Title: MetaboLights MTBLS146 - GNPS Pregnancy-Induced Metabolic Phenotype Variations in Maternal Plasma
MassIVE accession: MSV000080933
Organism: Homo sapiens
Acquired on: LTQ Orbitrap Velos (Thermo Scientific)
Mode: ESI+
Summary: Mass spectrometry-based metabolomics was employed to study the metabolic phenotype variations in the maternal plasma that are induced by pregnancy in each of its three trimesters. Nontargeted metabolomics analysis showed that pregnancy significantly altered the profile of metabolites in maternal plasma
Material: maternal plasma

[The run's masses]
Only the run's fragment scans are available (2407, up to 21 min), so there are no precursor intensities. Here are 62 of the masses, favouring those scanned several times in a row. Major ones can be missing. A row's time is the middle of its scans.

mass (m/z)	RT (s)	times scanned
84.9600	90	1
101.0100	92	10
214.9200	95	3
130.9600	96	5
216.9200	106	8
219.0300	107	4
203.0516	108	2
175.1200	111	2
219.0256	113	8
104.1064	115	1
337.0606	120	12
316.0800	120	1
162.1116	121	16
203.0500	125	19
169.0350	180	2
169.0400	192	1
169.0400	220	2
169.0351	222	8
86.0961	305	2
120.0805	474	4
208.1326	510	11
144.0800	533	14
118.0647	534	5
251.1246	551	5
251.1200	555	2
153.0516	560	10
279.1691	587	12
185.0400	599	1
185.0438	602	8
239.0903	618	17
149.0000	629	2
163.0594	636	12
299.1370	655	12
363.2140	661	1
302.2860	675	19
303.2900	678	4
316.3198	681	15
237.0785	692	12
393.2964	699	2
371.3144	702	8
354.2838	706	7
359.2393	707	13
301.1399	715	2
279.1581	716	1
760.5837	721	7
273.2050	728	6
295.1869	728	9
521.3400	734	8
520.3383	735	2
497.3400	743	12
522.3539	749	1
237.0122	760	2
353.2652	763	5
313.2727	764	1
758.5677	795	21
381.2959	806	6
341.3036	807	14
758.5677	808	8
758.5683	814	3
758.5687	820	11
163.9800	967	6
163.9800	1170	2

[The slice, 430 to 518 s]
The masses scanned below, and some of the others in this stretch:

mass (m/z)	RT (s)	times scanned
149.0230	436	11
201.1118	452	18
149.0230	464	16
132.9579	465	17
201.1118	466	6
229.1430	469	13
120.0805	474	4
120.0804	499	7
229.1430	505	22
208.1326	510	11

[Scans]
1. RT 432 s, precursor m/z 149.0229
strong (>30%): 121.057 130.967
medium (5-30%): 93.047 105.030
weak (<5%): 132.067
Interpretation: Best ion formula, uncertain: C8H5O3+. This scan alone may not settle the call. Some main peaks are unassigned, so the spectrum may be mixed.

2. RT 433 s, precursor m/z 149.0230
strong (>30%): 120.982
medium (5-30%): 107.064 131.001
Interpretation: Best ion formula, uncertain: C8H5O3+. This scan alone may not settle the call. Some main peaks are unassigned, so the spectrum may be mixed.

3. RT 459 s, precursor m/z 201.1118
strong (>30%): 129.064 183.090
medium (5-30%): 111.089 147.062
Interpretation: Best ion formula, uncertain: C10H17O4+. This scan alone may not settle the call. Some main peaks are unassigned, so the spectrum may be mixed.

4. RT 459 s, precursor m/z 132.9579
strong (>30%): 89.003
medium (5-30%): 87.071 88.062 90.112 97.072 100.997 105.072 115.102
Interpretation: Reads as inorganic or metal-containing ion. This scan alone may not settle the call. Estimated probability 0.71.

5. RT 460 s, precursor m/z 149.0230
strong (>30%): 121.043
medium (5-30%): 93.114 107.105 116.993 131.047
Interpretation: Best ion formula, uncertain: C8H5O3+. This scan alone may not settle the call. Some main peaks are unassigned, so the spectrum may be mixed.

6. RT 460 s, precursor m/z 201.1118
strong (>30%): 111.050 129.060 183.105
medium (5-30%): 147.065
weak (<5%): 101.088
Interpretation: Best ion formula, uncertain: C10H17O4+. This scan alone may not settle the call. Some main peaks are unassigned, so the spectrum may be mixed.

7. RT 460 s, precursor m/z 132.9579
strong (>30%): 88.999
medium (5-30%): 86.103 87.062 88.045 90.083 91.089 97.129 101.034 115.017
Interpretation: Reads as inorganic or metal-containing ion. This scan alone may not settle the call. Estimated probability 0.65.

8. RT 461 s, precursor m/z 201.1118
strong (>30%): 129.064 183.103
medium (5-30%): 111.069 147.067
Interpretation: Best ion formula, uncertain: C10H17O4+. This scan alone may not settle the call. Some main peaks are unassigned, so the spectrum may be mixed.

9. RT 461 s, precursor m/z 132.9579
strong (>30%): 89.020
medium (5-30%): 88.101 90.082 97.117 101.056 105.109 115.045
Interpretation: Reads as inorganic or metal-containing ion. This scan alone may not settle the call. Estimated probability 0.64.

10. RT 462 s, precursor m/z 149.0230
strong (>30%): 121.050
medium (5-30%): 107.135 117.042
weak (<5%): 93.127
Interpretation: Best ion formula, uncertain: C8H5O3+. This scan alone may not settle the call. Some main peaks are unassigned, so the spectrum may be mixed.

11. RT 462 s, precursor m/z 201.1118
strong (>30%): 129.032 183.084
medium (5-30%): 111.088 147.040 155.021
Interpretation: Best ion formula, uncertain: C10H17O4+. This scan alone may not settle the call. Some main peaks are unassigned, so the spectrum may be mixed.

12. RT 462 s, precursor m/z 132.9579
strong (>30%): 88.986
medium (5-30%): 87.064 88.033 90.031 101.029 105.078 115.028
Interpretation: Reads as inorganic or metal-containing ion. This scan alone may not settle the call. Estimated probability 0.68.

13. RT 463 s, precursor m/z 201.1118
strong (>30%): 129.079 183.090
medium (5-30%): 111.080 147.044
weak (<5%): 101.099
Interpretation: Best ion formula, uncertain: C10H17O4+. This scan alone may not settle the call. Some main peaks are unassigned, so the spectrum may be mixed.

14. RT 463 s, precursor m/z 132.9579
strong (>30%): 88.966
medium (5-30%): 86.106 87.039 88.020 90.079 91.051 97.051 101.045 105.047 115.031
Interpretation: Reads as inorganic or metal-containing ion. This scan alone may not settle the call. Estimated probability 0.67.

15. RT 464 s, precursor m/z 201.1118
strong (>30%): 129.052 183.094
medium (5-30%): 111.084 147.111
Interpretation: Best ion formula, uncertain: C10H17O4+. This scan alone may not settle the call. Some main peaks are unassigned, so the spectrum may be mixed.

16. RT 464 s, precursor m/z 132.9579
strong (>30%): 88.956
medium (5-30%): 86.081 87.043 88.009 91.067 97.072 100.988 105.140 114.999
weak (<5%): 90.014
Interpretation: Reads as inorganic or metal-containing ion. This scan alone may not settle the call. Estimated probability 0.67.

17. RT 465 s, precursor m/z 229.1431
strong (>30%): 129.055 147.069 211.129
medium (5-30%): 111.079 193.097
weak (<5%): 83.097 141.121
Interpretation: Best ion formula, uncertain: C12H21O4+. This scan alone may not settle the call.

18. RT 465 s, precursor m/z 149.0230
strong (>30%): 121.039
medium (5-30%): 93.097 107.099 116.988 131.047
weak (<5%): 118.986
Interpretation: Best ion formula, uncertain: C8H5O3+. This scan alone may not settle the call. Some main peaks are unassigned, so the spectrum may be mixed.

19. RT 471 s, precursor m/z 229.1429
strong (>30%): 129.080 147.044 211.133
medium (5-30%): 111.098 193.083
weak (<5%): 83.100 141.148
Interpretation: Best ion formula, uncertain: C12H21O4+. This scan alone may not settle the call. Estimated probability 0.85.
Peaks: m/z 211.133 C12H19O3+ (H2O lost)

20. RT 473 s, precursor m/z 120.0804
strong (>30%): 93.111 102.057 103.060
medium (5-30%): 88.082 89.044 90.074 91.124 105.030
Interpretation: Best ion formula, uncertain: C8H10N+. This scan alone may not settle the call. Some main peaks are unassigned, so the spectrum may be mixed.

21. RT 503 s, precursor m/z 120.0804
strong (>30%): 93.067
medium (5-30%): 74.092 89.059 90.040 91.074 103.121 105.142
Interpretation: Best ion formula, uncertain: C8H10N+. This scan alone may not settle the call. Some main peaks are unassigned, so the spectrum may be mixed.

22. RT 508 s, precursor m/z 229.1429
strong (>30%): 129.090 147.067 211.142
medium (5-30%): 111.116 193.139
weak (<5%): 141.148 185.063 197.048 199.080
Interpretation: Best ion formula, uncertain: C12H21O4+. This scan alone may not settle the call. Some main peaks are unassigned, so the spectrum may be mixed.

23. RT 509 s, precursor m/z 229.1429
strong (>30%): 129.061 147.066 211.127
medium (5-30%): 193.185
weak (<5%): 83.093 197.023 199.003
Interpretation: Best ion formula, uncertain: C12H21O4+. This scan alone may not settle the call. Some main peaks are unassigned, so the spectrum may be mixed.

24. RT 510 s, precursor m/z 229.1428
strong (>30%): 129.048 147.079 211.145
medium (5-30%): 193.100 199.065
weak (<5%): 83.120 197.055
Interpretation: Best ion formula, uncertain: C12H21O4+. This scan alone may not settle the call. Some main peaks are unassigned, so the spectrum may be mixed.

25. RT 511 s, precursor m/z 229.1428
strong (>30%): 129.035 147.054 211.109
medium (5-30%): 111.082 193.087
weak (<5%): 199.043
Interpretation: Best ion formula, uncertain: C12H21O4+. This scan alone may not settle the call. Some main peaks are unassigned, so the spectrum may be mixed.

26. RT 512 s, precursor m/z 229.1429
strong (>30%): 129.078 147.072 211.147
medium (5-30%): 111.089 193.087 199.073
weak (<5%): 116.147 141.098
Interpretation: Best ion formula, uncertain: C12H21O4+. This scan alone may not settle the call. Some main peaks are unassigned, so the spectrum may be mixed.

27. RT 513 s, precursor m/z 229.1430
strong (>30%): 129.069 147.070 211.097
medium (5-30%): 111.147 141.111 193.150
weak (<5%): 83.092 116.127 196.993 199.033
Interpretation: Best ion formula, uncertain: C12H21O4+. This scan alone may not settle the call. Some main peaks are unassigned, so the spectrum may be mixed.

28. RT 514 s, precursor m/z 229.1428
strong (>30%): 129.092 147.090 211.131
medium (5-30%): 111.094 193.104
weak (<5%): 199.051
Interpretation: Best ion formula, uncertain: C12H21O4+. Estimated probability 0.57.
Peaks: m/z 129.092 C7H13O2+ | m/z 211.131 C12H19O3+ (H2O lost)

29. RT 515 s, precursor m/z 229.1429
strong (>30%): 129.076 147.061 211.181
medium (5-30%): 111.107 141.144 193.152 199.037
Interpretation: Best ion formula, uncertain: C12H21O4+. This scan alone may not settle the call. Some main peaks are unassigned, so the spectrum may be mixed.

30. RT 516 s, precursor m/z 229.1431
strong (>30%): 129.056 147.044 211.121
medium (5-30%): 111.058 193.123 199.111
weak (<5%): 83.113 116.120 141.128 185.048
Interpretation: Best ion formula, uncertain: C12H21O4+. This scan alone may not settle the call. Some main peaks are unassigned, so the spectrum may be mixed.

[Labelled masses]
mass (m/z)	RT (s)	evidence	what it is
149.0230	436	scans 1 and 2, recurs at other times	tentatively C8H5O3+ (the spectrum may be mixed) (perhaps background, or a peak's tail)
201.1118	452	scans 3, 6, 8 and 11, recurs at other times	tentatively C10H17O4+ (the spectrum may be mixed) (perhaps background, or a peak's tail)
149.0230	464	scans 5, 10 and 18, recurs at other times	tentatively C8H5O3+ (the spectrum may be mixed) (perhaps background, or a peak's tail)
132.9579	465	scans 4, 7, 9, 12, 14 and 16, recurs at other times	probably an inorganic or metal-containing ion (perhaps background, or a peak's tail)
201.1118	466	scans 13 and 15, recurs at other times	tentatively C10H17O4+ (the spectrum may be mixed) (perhaps background, or a peak's tail)
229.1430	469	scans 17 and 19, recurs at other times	tentatively C12H21O4+ (perhaps background, or a peak's tail)
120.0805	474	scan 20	tentatively C8H10N+ (the spectrum may be mixed)
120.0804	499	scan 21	tentatively C8H10N+ (the spectrum may be mixed)
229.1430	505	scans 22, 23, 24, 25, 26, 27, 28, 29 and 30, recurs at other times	tentatively C12H21O4+ (the spectrum may be mixed) (perhaps background, or a peak's tail)
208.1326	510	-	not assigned